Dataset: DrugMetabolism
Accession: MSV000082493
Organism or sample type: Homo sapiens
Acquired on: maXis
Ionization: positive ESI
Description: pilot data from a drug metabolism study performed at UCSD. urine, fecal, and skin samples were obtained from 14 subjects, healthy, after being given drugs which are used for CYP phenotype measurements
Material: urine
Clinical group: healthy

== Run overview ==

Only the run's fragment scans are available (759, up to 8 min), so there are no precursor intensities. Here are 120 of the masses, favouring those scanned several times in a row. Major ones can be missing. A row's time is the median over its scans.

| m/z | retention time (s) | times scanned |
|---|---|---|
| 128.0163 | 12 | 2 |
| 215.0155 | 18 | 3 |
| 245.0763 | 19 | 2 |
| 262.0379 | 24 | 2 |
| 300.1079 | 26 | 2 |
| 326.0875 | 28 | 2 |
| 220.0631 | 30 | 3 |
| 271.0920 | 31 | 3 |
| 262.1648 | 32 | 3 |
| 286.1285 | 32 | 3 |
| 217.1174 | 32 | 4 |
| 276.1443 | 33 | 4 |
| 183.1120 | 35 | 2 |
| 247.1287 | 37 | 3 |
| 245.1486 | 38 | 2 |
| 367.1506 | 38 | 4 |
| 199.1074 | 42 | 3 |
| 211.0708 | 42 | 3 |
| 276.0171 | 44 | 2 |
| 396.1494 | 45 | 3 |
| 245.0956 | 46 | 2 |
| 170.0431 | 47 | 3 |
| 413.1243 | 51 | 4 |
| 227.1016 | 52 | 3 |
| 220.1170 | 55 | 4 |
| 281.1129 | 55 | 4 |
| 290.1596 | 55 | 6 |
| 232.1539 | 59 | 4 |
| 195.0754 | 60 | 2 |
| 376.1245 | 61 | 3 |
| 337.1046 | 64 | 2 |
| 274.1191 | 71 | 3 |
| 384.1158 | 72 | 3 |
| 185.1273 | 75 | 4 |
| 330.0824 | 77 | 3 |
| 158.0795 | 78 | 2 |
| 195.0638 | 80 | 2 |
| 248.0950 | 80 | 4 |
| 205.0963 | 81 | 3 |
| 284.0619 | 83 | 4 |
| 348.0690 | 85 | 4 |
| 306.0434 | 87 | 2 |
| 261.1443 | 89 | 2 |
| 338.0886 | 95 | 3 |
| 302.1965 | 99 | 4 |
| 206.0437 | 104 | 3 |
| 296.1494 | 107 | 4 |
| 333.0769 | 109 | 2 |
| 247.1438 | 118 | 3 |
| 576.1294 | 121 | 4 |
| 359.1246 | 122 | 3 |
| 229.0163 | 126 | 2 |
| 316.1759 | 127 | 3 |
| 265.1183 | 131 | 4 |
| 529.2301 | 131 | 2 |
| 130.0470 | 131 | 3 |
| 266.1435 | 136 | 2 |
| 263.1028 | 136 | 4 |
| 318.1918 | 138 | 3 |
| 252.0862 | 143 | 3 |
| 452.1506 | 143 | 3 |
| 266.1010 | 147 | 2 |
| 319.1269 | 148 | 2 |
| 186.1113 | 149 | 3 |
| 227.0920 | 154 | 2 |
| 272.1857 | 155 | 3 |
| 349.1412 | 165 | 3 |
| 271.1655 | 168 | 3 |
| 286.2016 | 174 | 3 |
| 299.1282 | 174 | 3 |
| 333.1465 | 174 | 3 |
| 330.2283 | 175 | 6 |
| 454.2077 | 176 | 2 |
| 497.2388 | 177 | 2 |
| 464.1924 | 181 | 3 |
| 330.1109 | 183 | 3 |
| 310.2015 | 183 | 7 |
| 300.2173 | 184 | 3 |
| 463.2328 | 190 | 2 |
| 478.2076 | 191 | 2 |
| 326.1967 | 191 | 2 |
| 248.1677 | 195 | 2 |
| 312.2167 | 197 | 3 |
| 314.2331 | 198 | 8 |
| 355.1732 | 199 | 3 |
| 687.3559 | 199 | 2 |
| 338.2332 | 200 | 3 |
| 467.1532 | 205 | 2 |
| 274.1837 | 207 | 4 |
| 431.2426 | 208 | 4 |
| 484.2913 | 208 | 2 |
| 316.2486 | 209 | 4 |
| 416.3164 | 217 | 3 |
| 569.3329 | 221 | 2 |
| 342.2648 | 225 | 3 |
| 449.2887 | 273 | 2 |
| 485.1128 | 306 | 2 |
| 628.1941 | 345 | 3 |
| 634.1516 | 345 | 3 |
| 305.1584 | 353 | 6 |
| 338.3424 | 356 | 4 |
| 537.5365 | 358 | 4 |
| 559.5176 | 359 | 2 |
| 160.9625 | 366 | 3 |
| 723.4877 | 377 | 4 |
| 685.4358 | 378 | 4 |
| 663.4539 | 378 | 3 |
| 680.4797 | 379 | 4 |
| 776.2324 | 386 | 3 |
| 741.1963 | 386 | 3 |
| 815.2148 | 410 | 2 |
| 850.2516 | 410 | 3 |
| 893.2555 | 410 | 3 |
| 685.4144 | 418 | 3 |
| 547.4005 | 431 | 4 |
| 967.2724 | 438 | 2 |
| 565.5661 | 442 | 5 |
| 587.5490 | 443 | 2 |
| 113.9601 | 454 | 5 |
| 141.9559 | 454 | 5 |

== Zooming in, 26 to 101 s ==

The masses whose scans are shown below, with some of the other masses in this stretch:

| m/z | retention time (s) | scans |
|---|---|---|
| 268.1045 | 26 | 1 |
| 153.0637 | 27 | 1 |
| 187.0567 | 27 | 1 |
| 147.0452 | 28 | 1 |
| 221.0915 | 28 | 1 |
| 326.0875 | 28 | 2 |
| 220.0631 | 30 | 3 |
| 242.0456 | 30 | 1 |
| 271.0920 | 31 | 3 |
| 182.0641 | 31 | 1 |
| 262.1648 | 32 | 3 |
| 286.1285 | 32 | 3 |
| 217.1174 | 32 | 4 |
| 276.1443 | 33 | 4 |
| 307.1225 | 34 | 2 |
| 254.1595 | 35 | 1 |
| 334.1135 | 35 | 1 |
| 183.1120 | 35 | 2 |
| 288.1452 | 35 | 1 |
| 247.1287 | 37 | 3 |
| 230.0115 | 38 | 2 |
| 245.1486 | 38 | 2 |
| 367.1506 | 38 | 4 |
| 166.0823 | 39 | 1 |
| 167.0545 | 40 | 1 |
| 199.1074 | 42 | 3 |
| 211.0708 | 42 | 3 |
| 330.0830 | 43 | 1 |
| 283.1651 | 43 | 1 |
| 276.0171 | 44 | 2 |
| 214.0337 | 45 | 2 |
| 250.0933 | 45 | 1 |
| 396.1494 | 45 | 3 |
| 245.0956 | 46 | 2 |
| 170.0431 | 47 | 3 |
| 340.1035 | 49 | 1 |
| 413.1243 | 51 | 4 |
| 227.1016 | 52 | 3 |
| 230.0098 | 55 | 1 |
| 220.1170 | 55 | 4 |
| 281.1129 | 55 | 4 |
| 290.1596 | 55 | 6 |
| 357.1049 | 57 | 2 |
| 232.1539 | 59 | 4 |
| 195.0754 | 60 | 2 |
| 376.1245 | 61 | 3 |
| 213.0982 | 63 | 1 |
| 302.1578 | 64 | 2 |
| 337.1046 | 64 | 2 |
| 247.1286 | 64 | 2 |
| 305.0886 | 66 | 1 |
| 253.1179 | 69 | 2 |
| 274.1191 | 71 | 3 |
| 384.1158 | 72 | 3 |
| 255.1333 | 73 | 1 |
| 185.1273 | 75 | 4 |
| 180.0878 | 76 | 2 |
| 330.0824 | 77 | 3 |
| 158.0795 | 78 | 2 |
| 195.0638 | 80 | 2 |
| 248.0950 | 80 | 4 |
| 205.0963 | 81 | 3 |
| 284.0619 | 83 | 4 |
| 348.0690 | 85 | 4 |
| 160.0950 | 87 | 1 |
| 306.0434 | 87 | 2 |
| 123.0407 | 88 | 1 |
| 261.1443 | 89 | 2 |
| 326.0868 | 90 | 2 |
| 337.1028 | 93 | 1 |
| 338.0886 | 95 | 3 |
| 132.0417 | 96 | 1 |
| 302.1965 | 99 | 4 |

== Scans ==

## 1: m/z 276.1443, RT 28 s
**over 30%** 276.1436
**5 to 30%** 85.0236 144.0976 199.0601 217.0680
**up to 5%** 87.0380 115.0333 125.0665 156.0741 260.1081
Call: Best ion formula, uncertain: C12H22NO6+.

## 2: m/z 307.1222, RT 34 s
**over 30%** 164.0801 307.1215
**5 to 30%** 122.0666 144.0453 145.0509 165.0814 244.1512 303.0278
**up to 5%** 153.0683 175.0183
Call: C14H19N4O2S+; most likely C14H19N4O2S as [M]+. No structure assigned. Likely class: Diazines. This scan alone may not settle the call.
Chance of each structure for C14H19N4O2S [M]+:
- CC(=O)Nc1nc(C)ncc1C[n+]1csc(CCO)c1C (in silico) (0.18)
- CC(=O)OCCc1sc[n+](Cc2cnc(C)nc2N)c1C (0.08)
- CC(=O)Nc1ccc(C[n+]2csc(CCO)c2C)c(N)n1 (0.03)
- not listed (0.71)
Peak assignments:
- 307.1215: C14H19N4O2S+ (precursor)
- 164.0801: C8H10N3O+ loss of C6H9NOS

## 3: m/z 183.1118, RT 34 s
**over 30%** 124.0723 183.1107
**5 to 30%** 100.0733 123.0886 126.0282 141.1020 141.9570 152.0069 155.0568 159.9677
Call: The ion is C9H15N2O2+. This scan alone may not settle the call.

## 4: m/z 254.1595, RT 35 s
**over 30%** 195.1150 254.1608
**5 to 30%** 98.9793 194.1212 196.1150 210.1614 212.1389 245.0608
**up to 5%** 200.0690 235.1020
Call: The ion is C11H20N5O2+. This scan alone may not settle the call.

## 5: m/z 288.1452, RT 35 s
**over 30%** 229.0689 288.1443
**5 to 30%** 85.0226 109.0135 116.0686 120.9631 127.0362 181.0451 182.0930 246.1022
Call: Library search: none. Formula: undetermined. Precursor loses C3H9N to 229.0689. Low-mass fragments fit 116.0686 C5H10NO2+.

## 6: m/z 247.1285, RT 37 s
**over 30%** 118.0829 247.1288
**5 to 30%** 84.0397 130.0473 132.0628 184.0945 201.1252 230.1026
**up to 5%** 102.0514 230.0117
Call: The ion is C10H19N2O5+. This scan alone may not settle the call.

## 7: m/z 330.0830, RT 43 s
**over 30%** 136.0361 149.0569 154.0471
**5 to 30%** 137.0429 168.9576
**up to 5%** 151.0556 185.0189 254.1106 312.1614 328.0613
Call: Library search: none. Formula: undetermined.

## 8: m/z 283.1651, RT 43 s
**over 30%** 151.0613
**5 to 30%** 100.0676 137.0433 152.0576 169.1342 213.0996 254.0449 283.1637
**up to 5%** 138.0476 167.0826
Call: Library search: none. Ranked ion formulas (unconfirmed): C14H23N2O4+ 0.20. Low-mass fragments fit 169.1342 C9H17N2O+.

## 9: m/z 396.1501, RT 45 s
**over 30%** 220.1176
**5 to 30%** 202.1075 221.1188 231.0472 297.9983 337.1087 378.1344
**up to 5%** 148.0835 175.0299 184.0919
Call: Best ion formula, uncertain: C15H26NO11+.
Peak assignments:
- 378.1344: C15H24NO10+ loss of H2O
- 337.1087: C13H21O10+ loss of C2H5NO
- 231.0472: C9H11O7+ loss of C6H15NO4
- 220.1176: C9H18NO5+ loss of C6H8O6
- 202.1075: C9H16NO4+ loss of C6H10O7

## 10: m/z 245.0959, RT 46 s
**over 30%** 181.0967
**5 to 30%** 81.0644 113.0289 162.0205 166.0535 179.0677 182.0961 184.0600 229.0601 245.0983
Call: C10H17N2O3S+; most likely C10H16N2O3S as [M+H]+. No structure assigned. This scan alone may not settle the call.
Peak assignments:
- 181.0967: C9H13N2O2+ loss of CH4OS
- 179.0677: C10H11O3+
- 166.0535: C5H12NO3S+ loss of C5H5N
- 162.0205: C5H8NO3S+ loss of C5H9N

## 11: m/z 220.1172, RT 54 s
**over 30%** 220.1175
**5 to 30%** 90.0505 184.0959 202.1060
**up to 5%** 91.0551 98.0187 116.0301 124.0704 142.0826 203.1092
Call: [M+H]+, C9H17NO5, CC(C)(CO)C(O)C(=O)NCCC(=O)O, pantothenic acid [level 2].
Peak assignments:
- 220.1175: C9H18NO5+ (precursor)
- 202.1060: C9H16NO4+ loss of H2O
- 184.0959: C9H14NO3+ loss of 2 H2O

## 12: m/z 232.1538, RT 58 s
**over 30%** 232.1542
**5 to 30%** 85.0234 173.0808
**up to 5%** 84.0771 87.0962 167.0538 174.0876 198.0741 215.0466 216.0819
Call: The ion is C11H22NO4+.
Peak assignments:
- 232.1542: C11H22NO4+ (precursor)
- 173.0808: C8H13O4+ loss of C3H9N

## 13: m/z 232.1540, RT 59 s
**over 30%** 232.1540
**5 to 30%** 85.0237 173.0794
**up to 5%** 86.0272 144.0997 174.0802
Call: C11H21NO4, seen as [M+H]+: CAR 4:0. Class: acylcarnitine.
Peak assignments:
- 232.1540: C11H22NO4+ (precursor)
- 173.0794: C8H13O4+ loss of C3H9N
- 144.0997: C7H14NO2+ loss of C4H8O2

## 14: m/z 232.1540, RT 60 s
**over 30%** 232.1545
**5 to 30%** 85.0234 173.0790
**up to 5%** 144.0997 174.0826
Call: The ion is C11H22NO4+.
Peak assignments:
- 232.1545: C11H22NO4+ (precursor)
- 173.0790: C8H13O4+ loss of C3H9N
- 144.0997: C7H14NO2+ loss of C4H8O2

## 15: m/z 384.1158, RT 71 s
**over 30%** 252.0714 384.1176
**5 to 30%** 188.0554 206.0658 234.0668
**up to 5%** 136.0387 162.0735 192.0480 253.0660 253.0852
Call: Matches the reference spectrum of S-N6-succinyladenosine. Formula C14H17N5O8, ion [M+H]+, structure O=C(O)CC(Nc1ncnc2c1ncn2C1OC(CO)C(O)C1O)C(=O)O. Compound class: Purine nucleosides.
Peak assignments:
- 384.1176: C14H18N5O8+ (precursor)
- 252.0714: C9H10N5O4+ loss of C5H8O4

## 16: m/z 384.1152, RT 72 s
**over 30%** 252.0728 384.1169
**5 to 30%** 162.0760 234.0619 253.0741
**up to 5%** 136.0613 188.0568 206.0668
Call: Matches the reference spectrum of S-N6-succinyladenosine. Formula C14H17N5O8, ion [M+H]+, structure O=C(O)CC(Nc1ncnc2c1ncn2C1OC(CO)C(O)C1O)C(=O)O.
Peak assignments:
- 384.1169: C14H18N5O8+ (precursor)
- 252.0728: C9H10N5O4+ loss of C5H8O4
- 188.0568: C8H6N5O+ loss of C6H12O7

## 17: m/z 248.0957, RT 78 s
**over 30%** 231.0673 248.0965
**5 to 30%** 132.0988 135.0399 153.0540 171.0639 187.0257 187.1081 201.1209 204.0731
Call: Best ion formula, uncertain: C10H18NO4S+. This scan alone may not settle the call.
Peak assignments:
- 248.0965: C10H18NO4S+ (precursor)
- 231.0673: C10H15O4S+ loss of NH3
- 171.0639: C8H11O4+ loss of C2H7NS
- 153.0540: C8H9O3+

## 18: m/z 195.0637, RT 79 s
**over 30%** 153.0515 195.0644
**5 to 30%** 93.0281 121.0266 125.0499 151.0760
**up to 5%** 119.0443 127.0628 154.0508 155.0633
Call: Best ion formula, uncertain: C10H11O4+. This scan alone may not settle the call. Much of the strong signal is not assigned to this ion.

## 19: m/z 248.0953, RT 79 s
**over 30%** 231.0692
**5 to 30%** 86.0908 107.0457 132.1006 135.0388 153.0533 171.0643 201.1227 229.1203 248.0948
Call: Best ion formula, uncertain: C10H18NO4S+. This scan alone may not settle the call.
Peak assignments:
- 248.0948: C10H18NO4S+ (precursor)
- 231.0692: C10H15O4S+ loss of NH3
- 171.0643: C8H11O4+ loss of C2H7NS
- 153.0533: C8H9O3+
- 132.1006: C6H14NO2+ loss of C4H4O2S

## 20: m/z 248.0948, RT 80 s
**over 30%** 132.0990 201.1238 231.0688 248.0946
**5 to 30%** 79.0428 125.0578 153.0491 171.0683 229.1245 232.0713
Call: Best ion formula, uncertain: C10H18NO4S+. This scan alone may not settle the call.

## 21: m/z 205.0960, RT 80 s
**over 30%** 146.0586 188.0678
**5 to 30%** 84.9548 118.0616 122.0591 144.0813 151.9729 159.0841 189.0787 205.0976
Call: [M+H]+ of C11H12N2O2, probably Tryptophan, NC(Cc1c[nH]c2ccccc12)C(=O)O.
Chance of each structure for C11H12N2O2 [M+H]+:
- Tryptophan, NC(Cc1c[nH]c2ccccc12)C(=O)O (0.81)
- not listed (0.19)
Peak assignments:
- 205.0976: C11H13N2O2+ (precursor)
- 188.0678: C11H10NO2+ loss of NH3
- 146.0586: C9H8NO+ loss of C2H5NO
- 144.0813: C10H10N+ loss of CH3NO2
- 122.0591: C7H8NO+ loss of C4H5NO

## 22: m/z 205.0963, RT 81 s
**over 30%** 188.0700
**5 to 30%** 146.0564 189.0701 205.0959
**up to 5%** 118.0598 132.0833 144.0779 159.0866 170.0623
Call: [M+H]+ of C11H12N2O2, probably Tryptophan, NC(Cc1c[nH]c2ccccc12)C(=O)O. This scan alone may not settle the call.
Chance of each structure for C11H12N2O2 [M+H]+:
- Tryptophan, NC(Cc1c[nH]c2ccccc12)C(=O)O (0.72)
- not listed (0.28)
Peak assignments:
- 205.0959: C11H13N2O2+ (precursor)
- 188.0700: C11H10NO2+ loss of NH3

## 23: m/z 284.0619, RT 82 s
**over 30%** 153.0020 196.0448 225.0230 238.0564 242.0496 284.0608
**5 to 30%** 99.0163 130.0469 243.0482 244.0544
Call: C9H18NO5S2+; most likely C9H17NO5S2 as [M+H]+. No structure assigned. Likely class: Carboxylic acids and derivatives.
Chance of each structure for C9H17NO5S2 [M+H]+:
- 2-acetamido-3-(2-ethylsulfonylethylsulfanyl)propanoic acid, CCS(=O)(=O)CCSCC(NC(C)=O)C(=O)O (0.51)
- CC(=O)NC(CSCCCS(C)(=O)=O)C(=O)O (in silico) (0.03)
- not listed (0.46)
Peak assignments:
- 284.0608: C9H18NO5S2+ (precursor)
- 242.0496: C7H16NO4S2+ loss of C2H2O
- 238.0564: C8H16NO3S2+ loss of CH2O2
- 225.0230: C7H13O4S2+ loss of C2H5NO
- 196.0448: C6H14NO2S2+ loss of C3H4O3
- 153.0020: C4H9O2S2+ loss of C5H9NO3

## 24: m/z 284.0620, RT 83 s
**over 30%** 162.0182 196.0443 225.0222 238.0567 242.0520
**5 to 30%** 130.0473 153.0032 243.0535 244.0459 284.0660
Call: C9H18NO5S2+; most likely C9H17NO5S2 as [M+H]+. No structure assigned. Likely class: Carboxylic acids and derivatives.
Chance of each structure for C9H17NO5S2 [M+H]+:
- 2-acetamido-3-(2-ethylsulfonylethylsulfanyl)propanoic acid, CCS(=O)(=O)CCSCC(NC(C)=O)C(=O)O (0.51)
- CC(=O)NC(CSCCCS(C)(=O)=O)C(=O)O (in silico) (0.03)
- not listed (0.46)
Peak assignments:
- 242.0520: C7H16NO4S2+ loss of C2H2O
- 238.0567: C8H16NO3S2+ loss of CH2O2
- 225.0222: C7H13O4S2+ loss of C2H5NO
- 196.0443: C6H14NO2S2+ loss of C3H4O3
- 153.0032: C4H9O2S2+ loss of C5H9NO3

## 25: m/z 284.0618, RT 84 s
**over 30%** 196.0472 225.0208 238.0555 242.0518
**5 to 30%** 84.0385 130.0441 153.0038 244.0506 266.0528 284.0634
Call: Tentatively 2-acetamido-3-(2-ethylsulfonylethylsulfanyl)propanoic acid, CCS(=O)(=O)CCSCC(NC(C)=O)C(=O)O (C9H17NO5S2, [M+H]+). Likely class: Carboxylic acids and derivatives.
Chance of each structure for C9H17NO5S2 [M+H]+:
- 2-acetamido-3-(2-ethylsulfonylethylsulfanyl)propanoic acid, CCS(=O)(=O)CCSCC(NC(C)=O)C(=O)O (0.50)
- CC(=O)NC(CSCCCS(C)(=O)=O)C(=O)O (in silico) (0.03)
- not listed (0.47)
Peak assignments:
- 284.0634: C9H18NO5S2+ (precursor)
- 266.0528: C9H16NO4S2+ loss of H2O
- 242.0518: C7H16NO4S2+ loss of C2H2O
- 238.0555: C8H16NO3S2+ loss of CH2O2
- 196.0472: C6H14NO2S2+ loss of C3H4O3
- 153.0038: C4H9O2S2+ loss of C5H9NO3

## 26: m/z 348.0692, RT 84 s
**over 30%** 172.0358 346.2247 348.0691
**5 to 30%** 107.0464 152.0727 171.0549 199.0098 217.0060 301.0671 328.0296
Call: Best ion formula, uncertain: C14H15NNaO8+. Another ion of the same compound would help confirm this.
Peak assignments:
- 348.0691: C14H15NNaO8+ (precursor)
- 172.0358: C8H7NNaO2+ loss of C6H8O6
- 107.0464: C5H8NaO+

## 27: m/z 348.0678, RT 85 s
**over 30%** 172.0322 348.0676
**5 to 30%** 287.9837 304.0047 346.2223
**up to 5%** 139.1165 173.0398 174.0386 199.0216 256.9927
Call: Best ion formula, uncertain: C14H15NNaO8+. Another ion of the same compound would help confirm this.
Peak assignments:
- 348.0676: C14H15NNaO8+ (precursor)
- 304.0047: C11H7NNaO8+ loss of C3H8
- 173.0398: C5H10NaO5+ loss of C9H5NO3

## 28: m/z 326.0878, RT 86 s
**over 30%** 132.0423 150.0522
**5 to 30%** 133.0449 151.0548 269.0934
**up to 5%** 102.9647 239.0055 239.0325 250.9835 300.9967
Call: Best ion formula, uncertain: C14H16NO8+.
Peak assignments:
- 132.0423: C8H6NO+ loss of C6H10O7

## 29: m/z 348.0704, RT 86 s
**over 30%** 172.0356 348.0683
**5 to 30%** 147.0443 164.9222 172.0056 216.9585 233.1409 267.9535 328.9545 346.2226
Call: Best ion formula, uncertain: C14H15NNaO8+. Another ion of the same compound would help confirm this.
Peak assignments:
- 348.0683: C14H15NNaO8+ (precursor)
- 172.0356: C8H7NNaO2+ loss of C6H8O6
- 147.0443: C9H7O2+

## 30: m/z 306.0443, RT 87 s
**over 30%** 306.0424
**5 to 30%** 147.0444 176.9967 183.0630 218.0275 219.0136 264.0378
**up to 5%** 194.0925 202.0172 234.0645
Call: Appears at about the same time as scan 25, and the two masses fit one molecule, C9H17NO5S2, as [M+H]+ there and [M+Na]+ here. So this ion is probably C9H17NNaO5S2+.
Peak assignments:
- 306.0424: C9H17NNaO5S2+ (precursor)
- 219.0136: C8H11O3S2+
- 147.0444: C9H7O2+

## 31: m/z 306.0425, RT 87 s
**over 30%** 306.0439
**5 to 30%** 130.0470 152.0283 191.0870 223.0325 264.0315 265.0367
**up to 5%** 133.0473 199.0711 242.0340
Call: Elutes with scan 25, and together they fit one molecule, C9H17NO5S2, as [M+H]+ there and [M+Na]+ here. The ion is then C9H17NNaO5S2+.
Peak assignments:
- 306.0439: C9H17NNaO5S2+ (precursor)
- 264.0315: C7H15NNaO4S2+ loss of C2H2O
- 133.0473: C5H9O4+ loss of C4H8NNaOS2
- 130.0470: C3H9NNaO3+ loss of C6H8O2S2

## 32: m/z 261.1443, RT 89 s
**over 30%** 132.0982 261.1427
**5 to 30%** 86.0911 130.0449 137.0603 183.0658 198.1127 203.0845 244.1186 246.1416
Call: C11H21N2O5+; most likely C11H20N2O5 as [M+H]+. No structure assigned.

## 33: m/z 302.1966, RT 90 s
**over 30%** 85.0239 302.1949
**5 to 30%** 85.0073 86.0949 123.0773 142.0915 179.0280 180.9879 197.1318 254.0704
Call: Best ion formula, uncertain: C15H28NO5+. This scan alone may not settle the call.

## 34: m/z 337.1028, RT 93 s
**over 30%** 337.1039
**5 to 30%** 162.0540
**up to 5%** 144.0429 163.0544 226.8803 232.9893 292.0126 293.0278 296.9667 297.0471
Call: The ion is C18H18NaO5+. Another ion of the same compound would help confirm this.

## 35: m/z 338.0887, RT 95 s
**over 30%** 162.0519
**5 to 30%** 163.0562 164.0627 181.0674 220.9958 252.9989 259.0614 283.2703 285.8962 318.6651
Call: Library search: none. Ranked ion formulas (unconfirmed): C16H20NO3S2+ 0.08.

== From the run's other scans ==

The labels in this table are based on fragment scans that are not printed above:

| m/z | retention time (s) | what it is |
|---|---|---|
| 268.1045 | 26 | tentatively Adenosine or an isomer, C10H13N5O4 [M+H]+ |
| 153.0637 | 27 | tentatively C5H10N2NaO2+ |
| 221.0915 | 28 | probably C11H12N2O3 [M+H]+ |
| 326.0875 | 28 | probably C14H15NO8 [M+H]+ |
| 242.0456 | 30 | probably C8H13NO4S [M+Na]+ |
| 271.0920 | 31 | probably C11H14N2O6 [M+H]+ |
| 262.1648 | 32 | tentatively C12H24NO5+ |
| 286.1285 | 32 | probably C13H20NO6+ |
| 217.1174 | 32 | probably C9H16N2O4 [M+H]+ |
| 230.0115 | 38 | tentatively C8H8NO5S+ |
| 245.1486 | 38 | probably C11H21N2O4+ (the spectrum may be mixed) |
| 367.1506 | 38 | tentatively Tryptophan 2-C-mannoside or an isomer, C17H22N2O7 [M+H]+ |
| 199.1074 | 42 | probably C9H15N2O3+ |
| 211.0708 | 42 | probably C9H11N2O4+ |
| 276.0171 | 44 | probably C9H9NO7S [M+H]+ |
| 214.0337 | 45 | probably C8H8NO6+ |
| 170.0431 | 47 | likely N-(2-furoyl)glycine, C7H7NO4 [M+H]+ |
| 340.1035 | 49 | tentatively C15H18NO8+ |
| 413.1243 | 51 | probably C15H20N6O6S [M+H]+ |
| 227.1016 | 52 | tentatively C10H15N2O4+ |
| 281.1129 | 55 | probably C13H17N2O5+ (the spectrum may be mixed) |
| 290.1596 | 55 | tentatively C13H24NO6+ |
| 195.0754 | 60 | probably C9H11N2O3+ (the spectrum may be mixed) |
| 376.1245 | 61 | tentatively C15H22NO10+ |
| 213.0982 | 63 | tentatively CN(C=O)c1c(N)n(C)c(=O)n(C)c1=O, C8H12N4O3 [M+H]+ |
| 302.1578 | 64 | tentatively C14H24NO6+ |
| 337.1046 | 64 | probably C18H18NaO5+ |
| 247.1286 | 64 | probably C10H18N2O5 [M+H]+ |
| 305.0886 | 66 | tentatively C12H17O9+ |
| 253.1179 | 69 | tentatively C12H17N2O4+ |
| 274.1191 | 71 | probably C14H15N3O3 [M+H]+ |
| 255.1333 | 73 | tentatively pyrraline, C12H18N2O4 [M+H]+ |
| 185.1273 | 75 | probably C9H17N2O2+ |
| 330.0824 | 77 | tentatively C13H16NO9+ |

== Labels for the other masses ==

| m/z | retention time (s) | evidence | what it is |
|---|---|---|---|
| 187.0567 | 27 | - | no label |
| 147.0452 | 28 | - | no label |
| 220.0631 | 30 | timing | probably [M+H]+ of the molecule that gives 242.0456 (C8H13NO4S) |
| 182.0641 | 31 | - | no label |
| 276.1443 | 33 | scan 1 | tentatively C12H22NO6+ |
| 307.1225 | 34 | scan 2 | probably C14H19N4O2S [M]+ |
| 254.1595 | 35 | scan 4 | probably C11H20N5O2+ |
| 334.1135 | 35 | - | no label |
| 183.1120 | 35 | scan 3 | probably C9H15N2O2+ |
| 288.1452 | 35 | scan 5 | no label |
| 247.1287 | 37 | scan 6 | probably C10H19N2O5+ |
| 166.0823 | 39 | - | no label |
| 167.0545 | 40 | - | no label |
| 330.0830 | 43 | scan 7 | no label |
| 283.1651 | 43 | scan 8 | no label |
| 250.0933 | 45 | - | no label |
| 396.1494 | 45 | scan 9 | tentatively C15H26NO11+ |
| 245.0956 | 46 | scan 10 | probably C10H16N2O3S [M+H]+ |
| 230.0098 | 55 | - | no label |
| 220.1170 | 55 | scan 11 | putatively pantothenic acid, C9H17NO5 [M+H]+ |
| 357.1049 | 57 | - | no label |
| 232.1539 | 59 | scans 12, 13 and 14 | putatively CAR 4:0, C11H21NO4 [M+H]+ |
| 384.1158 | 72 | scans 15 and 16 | putatively S-N6-succinyladenosine, C14H17N5O8 [M+H]+ |
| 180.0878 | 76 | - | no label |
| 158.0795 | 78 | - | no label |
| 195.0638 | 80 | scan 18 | tentatively C10H11O4+ (the spectrum may be mixed) |
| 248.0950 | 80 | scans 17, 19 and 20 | tentatively C10H18NO4S+ |
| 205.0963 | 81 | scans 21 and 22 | likely Tryptophan, C11H12N2O2 [M+H]+ |
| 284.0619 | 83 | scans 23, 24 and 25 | tentatively 2-acetamido-3-(2-ethylsulfonylethylsulfanyl)propanoic acid, C9H17NO5S2 [M+H]+ |
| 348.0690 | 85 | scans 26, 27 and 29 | tentatively C14H15NNaO8+ |
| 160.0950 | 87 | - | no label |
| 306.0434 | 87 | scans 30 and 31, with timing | probably [M+Na]+ of the molecule that gives 284.0619 (C9H17NO5S2) |
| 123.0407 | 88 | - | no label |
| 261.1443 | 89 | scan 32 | probably C11H20N2O5 [M+H]+ |
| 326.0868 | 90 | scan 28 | tentatively C14H16NO8+ |
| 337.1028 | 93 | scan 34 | probably C18H18NaO5+ |
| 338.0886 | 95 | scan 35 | no label |
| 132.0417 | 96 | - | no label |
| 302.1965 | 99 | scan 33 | tentatively C15H28NO5+ |

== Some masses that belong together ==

- At 30 s, 2 masses probably come from one molecule, C8H13NO4S: 242.0456 [M+Na]+ and 220.0631 [M+H]+.
- At 83 s, 2 masses probably come from one molecule, tentatively 2-acetamido-3-(2-ethylsulfonylethylsulfanyl)propanoic acid (C9H17NO5S2): 284.0619 [M+H]+ and 306.0434 [M+Na]+.